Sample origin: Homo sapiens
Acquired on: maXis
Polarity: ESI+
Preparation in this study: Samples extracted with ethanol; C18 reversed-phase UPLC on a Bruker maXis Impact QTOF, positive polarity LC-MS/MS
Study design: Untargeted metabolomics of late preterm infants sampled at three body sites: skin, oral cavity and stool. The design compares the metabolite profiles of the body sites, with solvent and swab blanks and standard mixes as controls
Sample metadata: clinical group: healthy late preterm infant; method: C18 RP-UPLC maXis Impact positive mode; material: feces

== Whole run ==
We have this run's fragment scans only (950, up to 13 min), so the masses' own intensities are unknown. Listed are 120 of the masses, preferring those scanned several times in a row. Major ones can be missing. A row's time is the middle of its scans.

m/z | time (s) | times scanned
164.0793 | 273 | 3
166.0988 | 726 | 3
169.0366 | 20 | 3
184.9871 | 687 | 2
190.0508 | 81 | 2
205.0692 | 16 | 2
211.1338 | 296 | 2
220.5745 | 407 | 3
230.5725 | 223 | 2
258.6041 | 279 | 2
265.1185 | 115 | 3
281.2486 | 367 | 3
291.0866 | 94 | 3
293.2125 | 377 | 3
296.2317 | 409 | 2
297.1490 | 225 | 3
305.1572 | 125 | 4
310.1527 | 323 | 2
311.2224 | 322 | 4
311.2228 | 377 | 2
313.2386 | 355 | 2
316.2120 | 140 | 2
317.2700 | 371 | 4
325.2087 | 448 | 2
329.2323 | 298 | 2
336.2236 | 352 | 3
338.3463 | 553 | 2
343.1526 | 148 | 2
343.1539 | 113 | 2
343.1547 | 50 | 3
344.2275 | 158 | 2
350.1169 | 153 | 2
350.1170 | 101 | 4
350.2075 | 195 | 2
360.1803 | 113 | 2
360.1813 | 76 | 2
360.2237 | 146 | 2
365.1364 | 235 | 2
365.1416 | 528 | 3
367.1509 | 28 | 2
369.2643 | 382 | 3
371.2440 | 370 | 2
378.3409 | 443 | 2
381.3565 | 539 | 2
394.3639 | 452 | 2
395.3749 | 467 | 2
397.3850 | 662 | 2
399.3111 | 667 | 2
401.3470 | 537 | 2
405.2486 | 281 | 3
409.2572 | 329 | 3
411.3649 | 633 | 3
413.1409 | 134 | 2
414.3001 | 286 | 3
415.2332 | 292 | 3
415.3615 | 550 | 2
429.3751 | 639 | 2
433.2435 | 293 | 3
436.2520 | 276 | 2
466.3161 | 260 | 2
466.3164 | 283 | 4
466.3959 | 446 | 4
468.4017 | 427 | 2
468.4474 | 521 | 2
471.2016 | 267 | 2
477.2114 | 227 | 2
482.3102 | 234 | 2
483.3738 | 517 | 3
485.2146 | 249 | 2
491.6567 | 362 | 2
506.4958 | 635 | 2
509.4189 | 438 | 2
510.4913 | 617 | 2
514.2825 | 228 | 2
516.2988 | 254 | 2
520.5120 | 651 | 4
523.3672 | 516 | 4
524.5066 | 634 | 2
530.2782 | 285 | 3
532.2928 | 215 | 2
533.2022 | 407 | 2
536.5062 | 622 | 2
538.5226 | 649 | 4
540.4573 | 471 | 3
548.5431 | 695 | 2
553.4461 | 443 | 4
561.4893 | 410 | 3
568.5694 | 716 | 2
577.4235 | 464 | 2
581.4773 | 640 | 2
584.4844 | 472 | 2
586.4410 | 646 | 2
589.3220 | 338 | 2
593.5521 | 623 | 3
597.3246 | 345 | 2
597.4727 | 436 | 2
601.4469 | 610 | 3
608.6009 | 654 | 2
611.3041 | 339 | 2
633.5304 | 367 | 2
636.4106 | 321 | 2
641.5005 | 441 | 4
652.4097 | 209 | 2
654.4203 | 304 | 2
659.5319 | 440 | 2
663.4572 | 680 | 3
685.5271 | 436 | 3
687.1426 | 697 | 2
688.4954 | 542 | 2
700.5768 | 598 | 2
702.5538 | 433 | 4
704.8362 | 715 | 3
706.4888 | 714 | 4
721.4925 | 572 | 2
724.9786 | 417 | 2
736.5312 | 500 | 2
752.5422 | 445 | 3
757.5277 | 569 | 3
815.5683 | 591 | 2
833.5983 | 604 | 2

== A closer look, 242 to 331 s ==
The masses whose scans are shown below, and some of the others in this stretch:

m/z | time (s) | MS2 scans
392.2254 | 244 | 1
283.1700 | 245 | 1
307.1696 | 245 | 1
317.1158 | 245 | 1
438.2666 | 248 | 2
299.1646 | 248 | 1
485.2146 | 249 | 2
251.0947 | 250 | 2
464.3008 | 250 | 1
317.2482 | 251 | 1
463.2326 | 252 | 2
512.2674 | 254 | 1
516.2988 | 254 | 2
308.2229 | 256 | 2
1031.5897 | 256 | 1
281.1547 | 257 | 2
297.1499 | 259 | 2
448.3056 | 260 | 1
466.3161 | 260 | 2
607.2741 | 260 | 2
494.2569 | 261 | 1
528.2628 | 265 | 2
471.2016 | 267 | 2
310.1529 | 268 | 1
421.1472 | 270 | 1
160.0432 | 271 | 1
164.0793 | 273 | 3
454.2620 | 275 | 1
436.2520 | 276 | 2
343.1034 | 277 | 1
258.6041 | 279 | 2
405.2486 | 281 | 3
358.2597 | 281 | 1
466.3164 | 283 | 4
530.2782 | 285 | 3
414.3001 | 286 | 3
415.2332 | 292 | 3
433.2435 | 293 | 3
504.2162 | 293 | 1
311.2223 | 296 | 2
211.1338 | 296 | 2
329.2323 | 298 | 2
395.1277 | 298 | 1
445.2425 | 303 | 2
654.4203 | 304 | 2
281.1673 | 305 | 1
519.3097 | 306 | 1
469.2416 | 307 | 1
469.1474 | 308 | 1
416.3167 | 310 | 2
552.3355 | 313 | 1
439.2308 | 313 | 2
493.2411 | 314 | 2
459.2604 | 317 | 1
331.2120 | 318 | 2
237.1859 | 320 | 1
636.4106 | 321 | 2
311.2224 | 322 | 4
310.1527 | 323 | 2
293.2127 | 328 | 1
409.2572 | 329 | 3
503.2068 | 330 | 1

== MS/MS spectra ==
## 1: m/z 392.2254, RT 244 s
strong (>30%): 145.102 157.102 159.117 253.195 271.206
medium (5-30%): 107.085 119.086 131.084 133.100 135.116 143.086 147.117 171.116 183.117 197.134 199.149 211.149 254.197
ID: Best ion formula, uncertain: C22H34NO3S+. Another ion of the same compound would help confirm this.
Peak assignments:
- 253.195 C19H25+
- 211.149 C16H19+
- 199.149 C15H19+
- 197.134 C15H17+
- 183.117 C14H15+
- 171.116 C13H15+
- 159.117 C12H15+
- 157.102 C12H13+
- 147.117 C11H15+
- 145.102 C11H13+
- 143.086 C11H11+
- 135.116 C10H15+
- 133.100 C10H13+
- 131.084 C10H11+
- 119.086 C9H11+
- 107.085 C8H11+

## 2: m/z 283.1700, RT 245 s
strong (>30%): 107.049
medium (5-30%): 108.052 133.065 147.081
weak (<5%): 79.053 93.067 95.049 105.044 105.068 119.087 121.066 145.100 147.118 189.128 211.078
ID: Ion formula C19H23O2+; adduct and structure open.
Peak assignments:
- 147.081 C10H11O+
- 133.065 C9H9O+
- 107.049 C7H7O+
Ranked candidates for C19H24O3 [M+H-H2O]+:
- 0.10 Centrolobol, Oc1ccc(CCCCC(O)CCc2ccc(O)cc2)cc1
- 0.90 not listed

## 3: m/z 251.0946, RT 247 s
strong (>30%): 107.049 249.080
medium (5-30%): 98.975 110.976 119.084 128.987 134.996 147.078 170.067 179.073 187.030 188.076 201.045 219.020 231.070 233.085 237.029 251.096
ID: Mass differences fit H2O to 233.085. Candidate ion formulas, none certain: C12H16N2O2P+, score 0.62. The first would be C12H15N2O2P as [M+H]+.

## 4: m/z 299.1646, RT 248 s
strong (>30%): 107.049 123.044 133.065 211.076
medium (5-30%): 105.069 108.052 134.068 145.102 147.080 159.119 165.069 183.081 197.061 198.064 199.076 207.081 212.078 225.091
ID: Best ion formula, uncertain: C19H23O3+.
Peak assignments:
- 225.091 C15H13O2+
- 211.076 C14H11O2+
- 199.076 C13H11O2+
- 197.061 C13H9O2+
- 183.081 C13H11O+
- 165.069 C13H9+
- 159.119 C12H15+
- 147.080 C10H11O+
- 145.102 C11H13+
- 133.065 C9H9O+
- 123.044 C7H7O2+
- 107.049 C7H7O+
- 105.069 C8H9+

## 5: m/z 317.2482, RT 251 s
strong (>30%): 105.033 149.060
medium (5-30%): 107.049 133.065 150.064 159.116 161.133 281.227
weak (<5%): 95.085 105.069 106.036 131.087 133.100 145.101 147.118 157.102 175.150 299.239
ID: Ion formula C21H33O2+; adduct and structure open.
Peak assignments:
- 281.227 C21H29+
- 161.133 C12H17+
- 159.116 C12H15+
- 149.060 C9H9O2+
- 145.101 C11H13+
- 133.065 C9H9O+
- 107.049 C7H7O+
- 105.033 C7H5O+

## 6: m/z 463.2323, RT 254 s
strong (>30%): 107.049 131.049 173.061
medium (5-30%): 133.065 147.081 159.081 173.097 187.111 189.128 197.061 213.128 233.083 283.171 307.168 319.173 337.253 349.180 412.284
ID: Level 3: C25H34O8 | [M+H]+ | 2-[1,7-bis(4-hydroxyphenyl)heptan-3-yloxy]-6-(hydroxymethyl)oxane-3,4,5-triol or isomer | OCC1OC(OC(CCCCc2ccc(O)cc2)CCc2ccc(O)cc2)C(O)C(O)C1O.
Peak assignments:
- 349.180 C23H25O3+
- 319.173 C15H27O7+
- 283.171 C19H23O2+
- 233.083 C13H13O4+
- 213.128 C15H17O+
- 197.061 C13H9O2+
- 189.128 C13H17O+
- 187.111 C13H15O+
- 173.097 C12H13O+
- 173.061 C11H9O2+
- 159.081 C11H11O+
- 147.081 C10H11O+
- 133.065 C9H9O+
- 131.049 C9H7O+
- 107.049 C7H7O+

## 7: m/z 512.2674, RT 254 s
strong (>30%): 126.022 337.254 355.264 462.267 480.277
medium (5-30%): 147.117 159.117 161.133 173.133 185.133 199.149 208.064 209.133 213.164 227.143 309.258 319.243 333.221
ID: Level 3: related to the [M+H-H2O]+ ion of taurohyocholic acid, CC(CCC(=O)NCCS(=O)(=O)O)C1CCC2C3C(O)C(O)C4CC(O)CCC4(C)C3CCC12C, with +O -H2 (+13.9793 Da). That gives C26H42NO7S+. Most simply CH2 oxidized to a carbonyl, position undetermined.
Peak assignments:
- 227.143 C16H19O+
- 213.164 C16H21+
- 209.133 C16H17+
- 208.064 C7H14NO4S+
- 199.149 C15H19+
- 185.133 C14H17+
- 173.133 C13H17+
- 161.133 C12H17+
- 159.117 C12H15+
- 147.117 C11H15+
- 126.022 C2H8NO3S+

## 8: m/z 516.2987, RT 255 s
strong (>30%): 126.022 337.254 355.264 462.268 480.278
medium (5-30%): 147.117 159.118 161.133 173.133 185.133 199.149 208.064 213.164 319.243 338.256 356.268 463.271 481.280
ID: Ion C26H46NO7S+, likely [M+H]+ of C26H45NO7S; structure open.
Peak assignments:
- 480.278 C26H42NO5S+
- 462.268 C26H40NO4S+
- 213.164 C16H21+
- 208.064 C7H14NO4S+
- 199.149 C15H19+
- 185.133 C14H17+
- 173.133 C13H17+
- 161.133 C12H17+
- 159.118 C12H15+
- 147.117 C11H15+
- 126.022 C2H8NO3S+

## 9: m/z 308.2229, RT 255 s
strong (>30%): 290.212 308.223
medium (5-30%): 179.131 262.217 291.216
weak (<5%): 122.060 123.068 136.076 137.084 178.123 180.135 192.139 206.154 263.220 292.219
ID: Ion C18H30NO3+, likely [M+H]+ of C18H29NO3; structure open.
Peak assignments:
- 308.223 C18H30NO3+ (precursor)
- 290.212 C18H28NO2+
- 262.217 C17H28NO+
- 192.139 C12H18NO+
- 136.076 C8H10NO+
- 122.060 C7H8NO+

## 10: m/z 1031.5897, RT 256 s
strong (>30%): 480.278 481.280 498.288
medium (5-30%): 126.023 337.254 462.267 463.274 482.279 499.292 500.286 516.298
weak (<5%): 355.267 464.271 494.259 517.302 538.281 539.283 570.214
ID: Ion formula C52H91N2O14S2+; adduct and structure open.
Peak assignments:
- 126.023 C2H8NO3S+

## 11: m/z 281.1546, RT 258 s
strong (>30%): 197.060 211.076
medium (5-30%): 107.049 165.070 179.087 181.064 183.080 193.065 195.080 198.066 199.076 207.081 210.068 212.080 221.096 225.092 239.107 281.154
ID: Ion C19H21O2+, likely [M+H]+ of C19H20O2; structure open.
Peak assignments:
- 281.154 C19H21O2+ (precursor)
- 239.107 C16H15O2+
- 225.092 C15H13O2+
- 221.096 C16H13O+
- 211.076 C14H11O2+
- 207.081 C15H11O+
- 199.076 C13H11O2+
- 197.060 C13H9O2+
- 195.080 C14H11O+
- 193.065 C14H9O+
- 183.080 C13H11O+
- 181.064 C13H9O+
- 179.087 C14H11+
- 165.070 C13H9+
- 107.049 C7H7O+

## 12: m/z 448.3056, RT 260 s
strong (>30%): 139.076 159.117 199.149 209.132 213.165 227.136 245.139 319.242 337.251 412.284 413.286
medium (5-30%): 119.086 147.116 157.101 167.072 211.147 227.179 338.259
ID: glycocholic acid, CC(CCC(=O)NCC(=O)O)C1CCC2C3C(O)CC4CC(O)CCC4(C)C3CC(O)C12C or a close isomer (C26H43NO6, [M+H-H2O]+).
Peak assignments:
- 412.284 C26H38NO3+
- 337.251 C24H33O+
- 319.242 C24H31+
- 245.139 C12H21O5+
- 227.179 C17H23+
- 213.165 C16H21+
- 211.147 C16H19+
- 209.132 C16H17+
- 199.149 C15H19+
- 167.072 C9H11O3+
- 159.117 C12H15+
- 157.101 C12H13+
- 147.116 C11H15+
- 139.076 C8H11O2+
- 119.086 C9H11+
Ranked candidates for C26H43NO6 [M+H-H2O]+:
- 0.48 glycocholic acid, CC(CCC(=O)NCC(=O)O)C1CCC2C3C(O)CC4CC(O)CCC4(C)C3CC(O)C12C
- 0.08 CC(CCC(=O)NCC(=O)O)C1CCC2C3(O)CCC4CC(O)CCC4(C)C3CC(O)C12C
- 0.44 not listed

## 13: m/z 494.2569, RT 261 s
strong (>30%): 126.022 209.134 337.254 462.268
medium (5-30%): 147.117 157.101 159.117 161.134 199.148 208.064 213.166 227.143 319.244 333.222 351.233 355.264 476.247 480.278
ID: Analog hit: taurohyocholic acid | CC(CCC(=O)NCCS(=O)(=O)O)C1CCC2C3C(O)C(O)C4CC(O)CCC4(C)C3CCC12C | [M+H-H2O]+ | delta -4.0313 | -H4. Ion formula C26H40NO6S+. Treat the relationship as a lead only.
Peak assignments:
- 476.247 C26H38NO5S+
- 227.143 C16H19O+
- 208.064 C7H14NO4S+
- 199.148 C15H19+
- 159.117 C12H15+
- 157.101 C12H13+
- 147.117 C11H15+
- 126.022 C2H8NO3S+

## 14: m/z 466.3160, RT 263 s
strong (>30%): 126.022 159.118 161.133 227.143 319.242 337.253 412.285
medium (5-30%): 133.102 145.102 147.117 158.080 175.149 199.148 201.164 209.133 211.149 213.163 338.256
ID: [M+H]+ of C26H43NO6. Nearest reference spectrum glycohyocholic acid, CC(CCC(=O)NCC(=O)O)C1CCC2C3C(O)C(O)C4CC(O)CCC4(C)C3CCC12C; the fit is partial, so an isomer is as likely. Alternative with the same formula: glycocholic acid (CC(CCC(=O)NCC(=O)O)C1CCC2C3C(O)CC4CC(O)CCC4(C)C3CC(O)C12C).
Peak assignments:
- 412.285 C26H38NO3+
- 337.253 C24H33O+
- 319.242 C24H31+
- 227.143 C16H19O+
- 213.163 C16H21+
- 211.149 C16H19+
- 209.133 C16H17+
- 201.164 C15H21+
- 199.148 C15H19+
- 175.149 C13H19+
- 161.133 C12H17+
- 159.118 C12H15+
- 158.080 C7H12NO3+
- 147.117 C11H15+
- 145.102 C11H13+
- 133.102 C10H13+

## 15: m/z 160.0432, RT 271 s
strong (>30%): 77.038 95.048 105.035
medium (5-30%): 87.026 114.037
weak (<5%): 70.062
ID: Best ion formula, uncertain: C6H10NO2S+.
Peak assignments:
- 114.037 C5H8NS+
- 105.035 C4H9OS+
- 95.048 C6H7O+
- 87.026 C4H7S+
- 77.038 C6H5+

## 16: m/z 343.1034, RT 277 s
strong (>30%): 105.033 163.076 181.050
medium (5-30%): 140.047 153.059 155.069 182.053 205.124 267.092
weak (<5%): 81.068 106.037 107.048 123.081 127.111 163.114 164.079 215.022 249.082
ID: [M+H-H2O]+ of C15H20O10; a weak lead is COc1cc(C(=O)OCC2OC(O)C(O)C(O)C2O)cc(OC)c1O or something close to it.
Peak assignments:
- 181.050 C9H9O4+
- 163.076 C10H11O2+
- 155.069 C8H11O3+
- 127.111 C8H15O+
- 123.081 C8H11O+
- 105.033 C7H5O+
Ranked candidates for C15H20O10 [M+H-H2O]+:
- 0.30 COc1cc(C(=O)OCC2OC(O)C(O)C(O)C2O)cc(OC)c1O
- 0.08 Benzoic acid + 1O, 2MeO, O-Hex, COc1cc(C(=O)OC2OC(CO)C(O)C(O)C2O)cc(OC)c1O
- 0.05 COc1cc(C(=O)OC2C(O)OC(CO)C(O)C2O)cc(OC)c1O
- 0.04 COc1cc(C(=O)OC2C(O)C(O)OC(CO)C2O)cc(OC)c1O (in silico)
- 0.53 not listed

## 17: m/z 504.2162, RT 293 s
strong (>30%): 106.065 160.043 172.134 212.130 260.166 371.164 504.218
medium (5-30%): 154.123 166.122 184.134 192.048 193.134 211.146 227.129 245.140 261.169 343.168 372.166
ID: Candidate ion formulas, none certain: C26H35NO7P+, score 0.09.

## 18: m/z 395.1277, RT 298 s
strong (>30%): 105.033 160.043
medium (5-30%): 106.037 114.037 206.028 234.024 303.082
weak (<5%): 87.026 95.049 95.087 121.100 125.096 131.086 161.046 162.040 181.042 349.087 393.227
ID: Best ion formula, uncertain: C18H23N2O6S+.
Peak assignments:
- 303.082 C15H15N2O3S+
- 234.024 C11H8NO3S+
- 206.028 C10H8NO2S+
- 160.043 C6H10NO2S+
- 114.037 C5H8NS+
- 105.033 C7H5O+
- 95.087 C7H11+
- 95.049 C6H7O+

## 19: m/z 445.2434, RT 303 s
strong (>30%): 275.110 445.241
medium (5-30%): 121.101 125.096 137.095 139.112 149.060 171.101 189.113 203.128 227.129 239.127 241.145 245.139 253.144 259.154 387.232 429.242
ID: Best ion formula, uncertain: C20H38NaO9+. Another ion of the same compound would help confirm this.
Peak assignments:
- 445.241 C20H38NaO9+ (precursor)
- 387.232 C18H36NaO7+
- 253.144 C12H22NaO4+
- 241.145 C13H21O4+
- 227.129 C12H19O4+
- 203.128 C10H19O4+
- 189.113 C9H17O4+
- 149.060 C9H9O2+
- 139.112 C9H15O+
- 125.096 C8H13O+

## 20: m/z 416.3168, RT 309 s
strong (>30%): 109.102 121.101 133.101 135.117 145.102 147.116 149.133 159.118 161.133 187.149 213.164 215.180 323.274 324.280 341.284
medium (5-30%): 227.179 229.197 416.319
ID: [M+H-H2O]+ of C26H43NO4; probably Glycolithocholic acid, CC(CCC(=O)NCC(=O)O)C1CCC2C3CCC4CC(O)CCC4(C)C3CCC12C or a near isomer. Class: Steroids and steroid derivatives.
Peak assignments:
- 416.319 C26H42NO3+ (precursor)
- 341.284 C24H37O+
- 323.274 C24H35+
- 229.197 C17H25+
- 227.179 C17H23+
- 215.180 C16H23+
- 213.164 C16H21+
- 187.149 C14H19+
- 161.133 C12H17+
- 159.118 C12H15+
- 149.133 C11H17+
- 147.116 C11H15+
- 145.102 C11H13+
- 135.117 C10H15+
- 133.101 C10H13+
- 121.101 C9H13+
- 109.102 C8H13+
Ranked candidates:
- 0.30 Glycolithocholic acid, CC(CCC(=O)NCC(=O)O)C1CCC2C3CCC4CC(O)CCC4(C)C3CCC12C as [M+H-H2O]+
- 0.03 CC(CCC(=O)NCC(=O)O)C1CCC2C3CCC4CC=CCC4(C)C3CCC12C as [M+H]+ (in silico)
- 0.67 not listed

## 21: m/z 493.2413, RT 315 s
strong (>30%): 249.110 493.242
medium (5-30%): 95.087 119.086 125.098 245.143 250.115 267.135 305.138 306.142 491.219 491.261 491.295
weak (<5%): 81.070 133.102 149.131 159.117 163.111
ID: Ion C24H38NaO9+, likely [M+Na]+ of C24H38O9; structure open. A better scan would help confirm this.
Peak assignments:
- 493.242 C24H38NaO9+ (precursor)
- 159.117 C12H15+
- 133.102 C10H13+
- 125.098 C8H13O+
- 119.086 C9H11+
- 95.087 C7H11+
- 81.070 C6H9+

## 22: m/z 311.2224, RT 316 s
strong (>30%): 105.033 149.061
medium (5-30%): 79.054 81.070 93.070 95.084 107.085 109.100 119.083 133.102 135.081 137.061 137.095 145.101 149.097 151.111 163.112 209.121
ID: Best ion formula, uncertain: C18H31O4+.
Peak assignments:
- 163.112 C11H15O+
- 151.111 C10H15O+
- 149.097 C10H13O+
- 149.061 C9H9O2+
- 145.101 C11H13+
- 137.095 C9H13O+
- 137.061 C8H9O2+
- 135.081 C9H11O+
- 133.102 C10H13+
- 109.100 C8H13+
- 107.085 C8H11+
- 105.033 C7H5O+
- 95.084 C7H11+
- 93.070 C7H9+
- 81.070 C6H9+
- 79.054 C6H7+

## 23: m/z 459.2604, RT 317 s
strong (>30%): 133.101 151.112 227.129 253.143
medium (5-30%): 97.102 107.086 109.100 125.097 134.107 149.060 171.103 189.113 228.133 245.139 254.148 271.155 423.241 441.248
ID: Ion formula C23H39O9+; adduct and structure open.
Peak assignments:
- 441.248 C23H37O8+
- 423.241 C23H35O7+
- 271.155 C14H23O5+
- 253.143 C14H21O4+
- 245.139 C12H21O5+
- 227.129 C12H19O4+
- 189.113 C9H17O4+
- 171.103 C9H15O3+
- 151.112 C10H15O+
- 149.060 C9H9O2+
- 133.101 C10H13+
- 125.097 C8H13O+
- 109.100 C8H13+
- 107.086 C8H11+
- 97.102 C7H13+

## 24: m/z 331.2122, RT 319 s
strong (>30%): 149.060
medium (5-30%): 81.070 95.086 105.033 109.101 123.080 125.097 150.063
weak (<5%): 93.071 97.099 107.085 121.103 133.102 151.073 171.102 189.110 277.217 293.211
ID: Best ion formula, uncertain: C13H27N6O4+. This spectrum alone may not be enough to confirm it.
Peak assignments:
- 149.060 C9H9O2+
- 125.097 C8H13O+
- 123.080 C8H11O+
- 121.103 C9H13+
- 109.101 C8H13+
- 105.033 C7H5O+
- 95.086 C7H11+
- 93.071 C7H9+
- 81.070 C6H9+

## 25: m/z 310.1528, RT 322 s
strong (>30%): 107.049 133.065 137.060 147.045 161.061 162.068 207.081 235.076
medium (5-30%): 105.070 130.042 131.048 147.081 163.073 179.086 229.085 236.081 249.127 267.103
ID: Reads as calcium adduct ion (CaC12H30O4S+).

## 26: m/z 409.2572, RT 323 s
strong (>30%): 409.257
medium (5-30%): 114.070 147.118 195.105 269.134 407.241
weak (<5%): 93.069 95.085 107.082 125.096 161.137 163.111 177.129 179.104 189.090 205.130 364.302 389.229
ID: Best ion formula, uncertain: C23H37O6+. A better scan would help confirm this.

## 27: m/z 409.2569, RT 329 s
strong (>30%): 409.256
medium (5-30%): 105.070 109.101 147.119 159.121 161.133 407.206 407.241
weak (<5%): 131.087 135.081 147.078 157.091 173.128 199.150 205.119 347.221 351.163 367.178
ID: Best ion formula, uncertain: C23H37O6+. A better scan would help confirm this.

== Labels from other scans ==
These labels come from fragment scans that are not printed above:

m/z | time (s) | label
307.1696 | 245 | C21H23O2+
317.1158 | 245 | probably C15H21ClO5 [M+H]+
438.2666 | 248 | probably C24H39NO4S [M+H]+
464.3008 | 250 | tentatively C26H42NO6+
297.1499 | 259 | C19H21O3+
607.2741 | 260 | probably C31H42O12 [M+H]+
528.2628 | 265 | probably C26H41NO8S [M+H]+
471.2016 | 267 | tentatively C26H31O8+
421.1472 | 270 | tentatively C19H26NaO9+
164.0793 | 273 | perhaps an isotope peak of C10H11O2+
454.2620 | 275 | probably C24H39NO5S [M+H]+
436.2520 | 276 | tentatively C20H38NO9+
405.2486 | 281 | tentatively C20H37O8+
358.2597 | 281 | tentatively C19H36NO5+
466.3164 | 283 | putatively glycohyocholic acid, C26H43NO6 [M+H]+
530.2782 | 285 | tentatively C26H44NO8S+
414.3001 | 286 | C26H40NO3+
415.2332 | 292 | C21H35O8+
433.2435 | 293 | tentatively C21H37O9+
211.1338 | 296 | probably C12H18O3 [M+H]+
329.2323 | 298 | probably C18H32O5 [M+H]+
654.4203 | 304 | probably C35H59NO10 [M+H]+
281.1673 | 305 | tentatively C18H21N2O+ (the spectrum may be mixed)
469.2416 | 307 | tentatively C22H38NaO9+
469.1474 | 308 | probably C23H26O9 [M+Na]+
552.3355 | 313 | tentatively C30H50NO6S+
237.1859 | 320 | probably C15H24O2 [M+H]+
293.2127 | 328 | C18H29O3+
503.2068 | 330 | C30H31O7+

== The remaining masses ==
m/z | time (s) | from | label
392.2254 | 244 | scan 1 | tentatively C22H34NO3S+
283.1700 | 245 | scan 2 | C19H23O2+
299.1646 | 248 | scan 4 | tentatively C19H23O3+
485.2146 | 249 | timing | probably [M+Na]+ of the molecule that gives 463.2326 (C25H34O8)
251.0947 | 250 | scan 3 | unknown
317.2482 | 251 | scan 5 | C21H33O2+
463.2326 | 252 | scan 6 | tentatively 2-[1,7-bis(4-hydroxyphenyl)heptan-3-yloxy]-6-(hydroxymethyl)oxane-3,4,5-triol or an isomer, C25H34O8 [M+H]+
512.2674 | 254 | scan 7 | C26H42NO7S+
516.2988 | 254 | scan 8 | probably C26H45NO7S [M+H]+
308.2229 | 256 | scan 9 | probably C18H29NO3 [M+H]+
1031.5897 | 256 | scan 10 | C52H91N2O14S2+
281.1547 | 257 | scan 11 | probably C19H20O2 [M+H]+
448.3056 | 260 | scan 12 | glycocholic acid or an isomer, C26H43NO6 [M+H-H2O]+
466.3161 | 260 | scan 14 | tentatively glycohyocholic acid or an isomer, C26H43NO6 [M+H]+
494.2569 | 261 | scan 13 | C26H40NO6S+
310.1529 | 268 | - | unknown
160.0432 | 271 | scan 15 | tentatively C6H10NO2S+
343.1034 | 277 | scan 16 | tentatively COc1cc(C(=O)OCC2OC(O)C(O)C(O)C2O)cc(OC)c1O or an isomer, C15H20O10 [M+H-H2O]+
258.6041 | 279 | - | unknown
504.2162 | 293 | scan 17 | unknown
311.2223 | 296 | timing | probably [M+H-H2O]+ of the molecule that gives 329.2323 (C18H32O5)
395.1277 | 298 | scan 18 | tentatively C18H23N2O6S+
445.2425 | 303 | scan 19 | tentatively C20H38NaO9+
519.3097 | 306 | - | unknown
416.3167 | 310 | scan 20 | likely Glycolithocholic acid or an isomer, C26H43NO4 [M+H-H2O]+
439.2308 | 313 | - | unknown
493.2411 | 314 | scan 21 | probably C24H38O9 [M+Na]+
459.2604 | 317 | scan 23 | C23H39O9+
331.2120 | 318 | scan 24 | tentatively C13H27N6O4+
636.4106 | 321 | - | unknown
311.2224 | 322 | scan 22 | tentatively C18H31O4+
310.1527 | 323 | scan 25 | probably a calcium adduct ion
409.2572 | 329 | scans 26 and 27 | tentatively C23H37O6+

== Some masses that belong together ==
- At 252 s, 2 masses probably come from one molecule, tentatively 2-[1,7-bis(4-hydroxyphenyl)heptan-3-yloxy]-6-(hydroxymethyl)oxane-3,4,5-triol or an isomer (C25H34O8): 463.2326 [M+H]+ and 485.2146 [M+Na]+.
- At 298 s, 2 masses probably come from one molecule, C18H32O5: 329.2323 [M+H]+ and 311.2223 [M+H-H2O]+.